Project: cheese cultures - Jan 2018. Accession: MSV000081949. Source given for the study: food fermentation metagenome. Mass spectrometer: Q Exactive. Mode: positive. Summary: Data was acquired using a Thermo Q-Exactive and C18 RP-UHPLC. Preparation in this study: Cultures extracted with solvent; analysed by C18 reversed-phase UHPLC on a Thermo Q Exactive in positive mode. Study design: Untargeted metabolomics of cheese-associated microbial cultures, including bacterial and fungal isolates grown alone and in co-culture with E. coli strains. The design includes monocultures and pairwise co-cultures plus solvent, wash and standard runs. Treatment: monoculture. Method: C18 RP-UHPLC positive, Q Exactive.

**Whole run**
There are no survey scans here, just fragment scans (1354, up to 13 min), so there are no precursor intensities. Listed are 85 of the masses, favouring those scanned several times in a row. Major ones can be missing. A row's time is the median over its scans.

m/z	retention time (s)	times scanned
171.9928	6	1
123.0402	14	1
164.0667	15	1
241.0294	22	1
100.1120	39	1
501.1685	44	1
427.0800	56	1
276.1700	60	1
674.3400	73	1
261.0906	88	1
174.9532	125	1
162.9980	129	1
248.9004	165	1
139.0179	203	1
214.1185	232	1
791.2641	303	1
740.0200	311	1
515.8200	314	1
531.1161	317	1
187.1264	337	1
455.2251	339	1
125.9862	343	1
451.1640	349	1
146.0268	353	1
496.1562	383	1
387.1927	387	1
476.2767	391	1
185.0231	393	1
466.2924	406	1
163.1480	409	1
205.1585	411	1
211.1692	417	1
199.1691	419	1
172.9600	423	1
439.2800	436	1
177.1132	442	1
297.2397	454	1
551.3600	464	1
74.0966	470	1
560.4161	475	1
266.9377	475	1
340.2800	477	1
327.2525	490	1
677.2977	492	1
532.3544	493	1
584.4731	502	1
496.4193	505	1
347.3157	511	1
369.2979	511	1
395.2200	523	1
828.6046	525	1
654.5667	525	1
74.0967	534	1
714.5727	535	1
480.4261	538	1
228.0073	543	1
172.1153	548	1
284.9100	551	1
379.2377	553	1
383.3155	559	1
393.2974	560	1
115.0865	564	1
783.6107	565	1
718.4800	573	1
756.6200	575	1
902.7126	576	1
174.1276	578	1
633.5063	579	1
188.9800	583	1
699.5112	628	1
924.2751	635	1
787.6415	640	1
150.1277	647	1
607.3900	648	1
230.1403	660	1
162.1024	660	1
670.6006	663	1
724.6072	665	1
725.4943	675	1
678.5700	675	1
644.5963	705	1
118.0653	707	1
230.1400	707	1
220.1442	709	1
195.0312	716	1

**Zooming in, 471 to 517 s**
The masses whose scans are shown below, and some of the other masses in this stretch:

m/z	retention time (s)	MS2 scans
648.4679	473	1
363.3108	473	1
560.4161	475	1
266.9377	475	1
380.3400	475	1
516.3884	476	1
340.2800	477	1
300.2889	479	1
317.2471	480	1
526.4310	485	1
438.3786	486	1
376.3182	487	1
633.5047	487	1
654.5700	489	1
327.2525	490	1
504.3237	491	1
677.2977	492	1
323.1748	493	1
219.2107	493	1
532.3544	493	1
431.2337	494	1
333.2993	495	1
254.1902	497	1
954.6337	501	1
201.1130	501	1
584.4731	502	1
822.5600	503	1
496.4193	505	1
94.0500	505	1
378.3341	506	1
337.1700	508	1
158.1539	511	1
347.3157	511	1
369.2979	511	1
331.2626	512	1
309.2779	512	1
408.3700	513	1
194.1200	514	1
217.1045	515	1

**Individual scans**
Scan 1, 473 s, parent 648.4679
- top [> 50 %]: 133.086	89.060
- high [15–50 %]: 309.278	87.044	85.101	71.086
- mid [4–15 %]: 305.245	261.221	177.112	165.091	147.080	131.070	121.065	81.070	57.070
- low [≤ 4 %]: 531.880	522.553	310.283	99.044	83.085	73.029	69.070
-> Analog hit: Nonoxynol-9 | CCCCCCCCCc1ccc(OCCOCCOCCOCCOCCOCCOCCOCCOCCO)cc1 | [M+NH4]+ | delta +14.0157 | +CH2. That gives C34H62O10 ([M+NH4]+). The scaffold is a hypothesis.
Annotated peaks: 57.070 C4H9+; 71.086 C5H11+; 85.101 C6H13+; 87.044 C4H7O2+; 121.065 C8H9O+; 131.070 C6H11O3+; 147.080 C10H11O+; 165.091 C10H13O2+; 261.221 C18H29O+

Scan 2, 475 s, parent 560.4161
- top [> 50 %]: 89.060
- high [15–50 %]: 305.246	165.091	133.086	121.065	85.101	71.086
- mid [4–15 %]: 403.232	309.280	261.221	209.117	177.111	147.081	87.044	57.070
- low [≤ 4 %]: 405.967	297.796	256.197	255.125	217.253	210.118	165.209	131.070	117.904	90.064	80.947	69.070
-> C30H58NO8+; most likely C30H54O8 as [M+NH4]+. No structure assigned.
Ranked candidates for C30H54O8 [M+NH4]+: CCCCCCCCCCc1ccc(OCCOCCOCCOCCOCCOCCOCCO)cc1 (in silico) (0.14); CCCCCCCC(C)(C)c1ccc(OCCOCCOCCOCCOCCOCCOCCO)cc1 (in silico) (0.04); something else (0.82)
Annotated peaks: 57.070 C4H9+; 71.086 C5H11+; 85.101 C6H13+; 87.044 C4H7O2+; 121.065 C8H9O+; 147.081 C10H11O+; 165.091 C10H13O2+; 209.117 C12H17O3+; 261.221 C18H29O+; 305.246 C20H33O2+; 403.232 C20H35O8+

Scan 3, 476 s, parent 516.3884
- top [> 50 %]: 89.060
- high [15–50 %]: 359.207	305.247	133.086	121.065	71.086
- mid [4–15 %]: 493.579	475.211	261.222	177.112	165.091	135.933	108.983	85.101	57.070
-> C28H54NO7+; most likely C28H50O7 as [M+NH4]+. No structure assigned.
Ranked candidates for C28H50O7 [M+NH4]+: CCCCCCCCCCc1ccc(OCCOCCOCCOCCOCCOCCO)cc1 (0.15); something else (0.85)
Annotated peaks: 57.070 C4H9+; 71.086 C5H11+; 85.101 C6H13+; 121.065 C8H9O+; 165.091 C10H13O2+; 359.207 C18H31O7+

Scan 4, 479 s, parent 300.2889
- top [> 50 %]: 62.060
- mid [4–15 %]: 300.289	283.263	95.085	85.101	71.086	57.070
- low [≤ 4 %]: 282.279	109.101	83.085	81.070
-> [M+H]+, C18H37NO2, CCCCCCCCCCCCCCCC(=O)NCCO, Palmitoylethanolamide [level 2] Lipid shorthand: NAE 16:0. Chain isomers are possible.
Annotated peaks: 57.070 C4H9+; 62.060 C2H8NO+; 71.086 C5H11+; 81.070 C6H9+; 83.085 C6H11+; 85.101 C6H13+; 95.085 C7H11+; 109.101 C8H13+; 282.279 C18H36NO+ (loss of H2O); 283.263 C18H35O2+ (loss of NH3); 300.289 precursor

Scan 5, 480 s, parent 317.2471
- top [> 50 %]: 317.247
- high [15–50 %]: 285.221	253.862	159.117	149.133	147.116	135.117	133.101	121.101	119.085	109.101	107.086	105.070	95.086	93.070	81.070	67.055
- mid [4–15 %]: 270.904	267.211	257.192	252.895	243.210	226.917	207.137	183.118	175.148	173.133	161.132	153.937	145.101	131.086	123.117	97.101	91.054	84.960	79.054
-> Composition C21H33O2+; not identified further.
Annotated peaks: 67.055 C5H7+; 79.054 C6H7+; 81.070 C6H9+; 91.054 C7H7+; 93.070 C7H9+; 95.086 C7H11+; 97.101 C7H13+; 105.070 C8H9+; 107.086 C8H11+; 109.101 C8H13+; 119.085 C9H11+; 121.101 C9H13+; 123.117 C9H15+; 131.086 C10H11+; 133.101 C10H13+; 135.117 C10H15+; 145.101 C11H13+; 147.116 C11H15+; 149.133 C11H17+; 159.117 C12H15+; 161.132 C12H17+; 173.133 C13H17+; 175.148 C13H19+; 207.137 C13H19O2+; 243.210 C18H27+ (loss of C3H6O2); 267.211 C20H27+; 285.221 C20H29O+ (loss of CH4O); 317.247 precursor

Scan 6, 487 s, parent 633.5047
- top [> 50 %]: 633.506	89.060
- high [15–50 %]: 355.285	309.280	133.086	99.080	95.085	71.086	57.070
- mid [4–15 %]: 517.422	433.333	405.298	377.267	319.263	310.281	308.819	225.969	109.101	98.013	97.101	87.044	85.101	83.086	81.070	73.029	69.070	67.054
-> Best ion formula, uncertain: C37H70NaO6+.
Annotated peaks: 57.070 C4H9+; 67.054 C5H7+; 69.070 C5H9+; 71.086 C5H11+; 73.029 C3H5O2+; 81.070 C6H9+; 83.086 C6H11+; 85.101 C6H13+; 87.044 C4H7O2+; 95.085 C7H11+; 97.101 C7H13+; 99.080 C6H11O+; 109.101 C8H13+; 309.280 C20H37O2+; 319.263 C21H35O2+; 355.285 C21H39O4+; 377.267 C21H38NaO4+; 405.298 C23H42NaO4+; 517.422 C31H58NaO4+; 633.506 precursor

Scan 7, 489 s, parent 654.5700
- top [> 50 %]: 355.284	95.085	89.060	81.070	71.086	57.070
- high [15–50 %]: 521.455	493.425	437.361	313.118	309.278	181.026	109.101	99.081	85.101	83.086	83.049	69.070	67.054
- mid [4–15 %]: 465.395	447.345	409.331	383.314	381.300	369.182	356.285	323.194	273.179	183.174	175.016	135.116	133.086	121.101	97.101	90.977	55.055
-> Best ion formula, uncertain: C39H76NO6+.
Annotated peaks: 55.055 C4H7+; 57.070 C4H9+; 67.054 C5H7+; 69.070 C5H9+; 71.086 C5H11+; 81.070 C6H9+; 83.049 C5H7O+; 83.086 C6H11+; 85.101 C6H13+; 95.085 C7H11+; 97.101 C7H13+; 99.081 C6H11O+; 109.101 C8H13+; 121.101 C9H13+; 135.116 C10H15+; 183.174 C12H23O+; 309.278 C20H37O2+; 355.284 C21H39O4+; 381.300 C23H41O4+; 383.314 C23H43O4+; 409.331 C25H45O4+; 437.361 C27H49O4+; 465.395 C29H53O4+; 493.425 C31H57O4+; 521.455 C33H61O4+

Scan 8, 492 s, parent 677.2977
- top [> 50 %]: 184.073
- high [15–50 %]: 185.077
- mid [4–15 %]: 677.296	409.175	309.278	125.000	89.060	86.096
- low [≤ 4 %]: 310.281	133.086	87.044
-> Low-mass fragments fit 89.060 C4H9O2+, 86.096 C5H12N+. Formula: undetermined. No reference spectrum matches.

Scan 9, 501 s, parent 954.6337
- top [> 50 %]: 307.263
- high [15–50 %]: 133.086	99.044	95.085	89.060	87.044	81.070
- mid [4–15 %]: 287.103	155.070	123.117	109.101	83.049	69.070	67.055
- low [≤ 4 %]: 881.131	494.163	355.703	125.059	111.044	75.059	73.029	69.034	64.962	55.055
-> Best ion formula, uncertain: C48H92NO17+.
Annotated peaks: 67.055 C5H7+; 69.070 C5H9+; 81.070 C6H9+; 83.049 C5H7O+; 87.044 C4H7O2+; 89.060 C4H9O2+; 95.085 C7H11+; 99.044 C5H7O2+; 109.101 C8H13+; 123.117 C9H15+; 133.086 C6H13O3+; 155.070 C8H11O3+; 307.263 C20H35O2+

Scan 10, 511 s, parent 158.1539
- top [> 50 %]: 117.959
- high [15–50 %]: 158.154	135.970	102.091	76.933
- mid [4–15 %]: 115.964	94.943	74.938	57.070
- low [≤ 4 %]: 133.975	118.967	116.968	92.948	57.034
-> Best ion formula, uncertain: C9H20NO+. Some main peaks are unassigned, so the spectrum may be mixed.

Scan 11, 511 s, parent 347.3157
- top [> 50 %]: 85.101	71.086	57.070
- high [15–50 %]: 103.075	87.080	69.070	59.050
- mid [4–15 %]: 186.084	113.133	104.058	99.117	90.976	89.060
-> C20H43O4+; most likely C20H42O4 as [M+H]+. No structure assigned. Class: Organooxygen compounds.
Annotated peaks: 57.070 C4H9+; 59.050 C3H7O+; 69.070 C5H9+; 71.086 C5H11+; 85.101 C6H13+; 87.080 C5H11O+; 99.117 C7H15+; 103.075 C5H11O2+; 113.133 C8H17+

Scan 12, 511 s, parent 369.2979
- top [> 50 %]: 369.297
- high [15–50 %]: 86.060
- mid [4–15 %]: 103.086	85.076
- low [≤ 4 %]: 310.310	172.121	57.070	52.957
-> Appears at about the same time as scan 11, and the two masses fit one molecule, C20H42O4, as [M+H]+ there and [M+Na]+ here. The ion is then C20H42NaO4+.

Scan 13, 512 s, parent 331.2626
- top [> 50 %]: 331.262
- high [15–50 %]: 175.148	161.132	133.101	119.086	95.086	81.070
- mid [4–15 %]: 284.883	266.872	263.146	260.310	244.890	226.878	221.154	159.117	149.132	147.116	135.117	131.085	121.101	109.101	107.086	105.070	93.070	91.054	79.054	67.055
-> A weak lead: FA 22:4;O, C22H36O3, [M+H-H2O]+.
Annotated peaks: 67.055 C5H7+; 79.054 C6H7+; 81.070 C6H9+; 91.054 C7H7+; 93.070 C7H9+; 95.086 C7H11+; 105.070 C8H9+; 107.086 C8H11+; 109.101 C8H13+; 119.086 C9H11+; 121.101 C9H13+; 131.085 C10H11+; 133.101 C10H13+; 135.117 C10H15+; 147.116 C11H15+; 149.132 C11H17+; 159.117 C12H15+; 161.132 C12H17+; 175.148 C13H19+; 221.154 C14H21O2+; 331.262 precursor

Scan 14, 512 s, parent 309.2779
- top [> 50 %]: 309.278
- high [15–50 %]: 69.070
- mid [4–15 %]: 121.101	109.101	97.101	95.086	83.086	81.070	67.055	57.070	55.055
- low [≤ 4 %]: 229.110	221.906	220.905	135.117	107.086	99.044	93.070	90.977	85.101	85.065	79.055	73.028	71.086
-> Composition C20H37O2+; not identified further.
Annotated peaks: 55.055 C4H7+; 57.070 C4H9+; 67.055 C5H7+; 69.070 C5H9+; 71.086 C5H11+; 73.028 C3H5O2+; 79.055 C6H7+; 81.070 C6H9+; 83.086 C6H11+; 85.065 C5H9O+; 85.101 C6H13+; 93.070 C7H9+; 95.086 C7H11+; 97.101 C7H13+; 99.044 C5H7O2+; 107.086 C8H11+; 109.101 C8H13+; 121.101 C9H13+; 135.117 C10H15+; 309.278 precursor

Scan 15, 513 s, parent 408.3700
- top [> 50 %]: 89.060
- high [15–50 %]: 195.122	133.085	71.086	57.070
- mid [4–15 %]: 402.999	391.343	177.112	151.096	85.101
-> Tentatively 2-[2-[2-(2-tetradecoxyethoxy)ethoxy]ethoxy]ethanol, CCCCCCCCCCCCCCOCCOCCOCCOCCO or a related isomer (C22H46O5, [M+NH4]+). Class: Organooxygen compounds.
Annotated peaks: 57.070 C4H9+; 71.086 C5H11+; 85.101 C6H13+; 151.096 C6H15O4+; 195.122 C8H19O5+; 391.343 C22H47O5+ (loss of NH3)

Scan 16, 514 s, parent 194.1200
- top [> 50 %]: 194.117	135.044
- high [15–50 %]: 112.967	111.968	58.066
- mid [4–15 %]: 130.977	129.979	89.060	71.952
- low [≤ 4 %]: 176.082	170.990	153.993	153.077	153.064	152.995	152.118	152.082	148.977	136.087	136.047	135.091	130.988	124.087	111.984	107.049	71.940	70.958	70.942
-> C11H16NO2+; most likely C11H15NO2 as [M+H]+. No structure assigned.
Annotated peaks: 58.066 C3H8N+; 107.049 C7H7O+ (loss of C4H9NO); 135.044 C8H7O2+ (loss of C3H9N); 194.117 precursor

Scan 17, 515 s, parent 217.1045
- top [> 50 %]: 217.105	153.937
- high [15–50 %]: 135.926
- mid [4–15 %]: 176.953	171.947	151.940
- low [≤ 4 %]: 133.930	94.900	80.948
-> Reads as inorganic or metal-containing ion.

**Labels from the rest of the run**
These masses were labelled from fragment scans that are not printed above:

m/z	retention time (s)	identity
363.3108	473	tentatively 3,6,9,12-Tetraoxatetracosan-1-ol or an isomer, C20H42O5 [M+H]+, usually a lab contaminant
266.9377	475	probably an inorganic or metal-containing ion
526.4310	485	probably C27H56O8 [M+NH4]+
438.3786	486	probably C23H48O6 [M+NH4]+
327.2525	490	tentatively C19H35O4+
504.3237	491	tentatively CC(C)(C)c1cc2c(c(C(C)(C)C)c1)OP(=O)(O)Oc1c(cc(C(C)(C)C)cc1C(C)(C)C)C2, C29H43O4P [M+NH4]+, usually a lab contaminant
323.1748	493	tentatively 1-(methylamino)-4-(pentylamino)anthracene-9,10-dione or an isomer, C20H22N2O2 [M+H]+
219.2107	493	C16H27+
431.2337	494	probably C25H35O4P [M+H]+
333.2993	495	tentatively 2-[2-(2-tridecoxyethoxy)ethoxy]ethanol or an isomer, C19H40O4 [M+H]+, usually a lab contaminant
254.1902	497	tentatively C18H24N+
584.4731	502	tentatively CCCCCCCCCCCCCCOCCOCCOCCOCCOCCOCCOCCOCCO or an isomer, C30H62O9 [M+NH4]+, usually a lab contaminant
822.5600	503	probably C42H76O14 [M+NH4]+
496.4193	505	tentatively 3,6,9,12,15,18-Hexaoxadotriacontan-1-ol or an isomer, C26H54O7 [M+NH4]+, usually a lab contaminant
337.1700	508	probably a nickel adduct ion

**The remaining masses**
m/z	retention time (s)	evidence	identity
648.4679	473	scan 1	probably C34H62O10 [M+NH4]+
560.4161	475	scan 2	probably C30H54O8 [M+NH4]+
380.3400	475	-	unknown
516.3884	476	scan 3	probably C28H50O7 [M+NH4]+
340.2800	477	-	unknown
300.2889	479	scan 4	putatively Palmitoylethanolamide or an isomer, C18H37NO2 [M+H]+
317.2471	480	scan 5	C21H33O2+
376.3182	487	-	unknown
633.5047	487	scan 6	tentatively C37H70NaO6+
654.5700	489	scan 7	tentatively C39H76NO6+
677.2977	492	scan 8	unknown
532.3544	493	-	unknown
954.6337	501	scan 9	tentatively C48H92NO17+
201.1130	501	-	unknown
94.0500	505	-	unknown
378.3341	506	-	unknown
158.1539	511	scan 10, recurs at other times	tentatively C9H20NO+ (the spectrum may be mixed) (perhaps background, or a peak's tail)
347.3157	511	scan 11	probably C20H42O4 [M+H]+
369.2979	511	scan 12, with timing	probably [M+Na]+ of the molecule that gives 347.3157 (C20H42O4)
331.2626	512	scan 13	tentatively FA 22:4;O, C22H36O3 [M+H-H2O]+
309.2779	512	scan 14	C20H37O2+
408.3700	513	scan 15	tentatively 2-[2-[2-(2-tetradecoxyethoxy)ethoxy]ethoxy]ethanol or an isomer, C22H46O5 [M+NH4]+, usually a lab contaminant
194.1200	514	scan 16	probably C11H15NO2 [M+H]+
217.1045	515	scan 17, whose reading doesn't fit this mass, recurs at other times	unknown (perhaps background, or a peak's tail)

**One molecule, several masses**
- At 511 s, 2 masses probably come from one molecule, C20H42O4: 347.3157 [M+H]+ and 369.2979 [M+Na]+.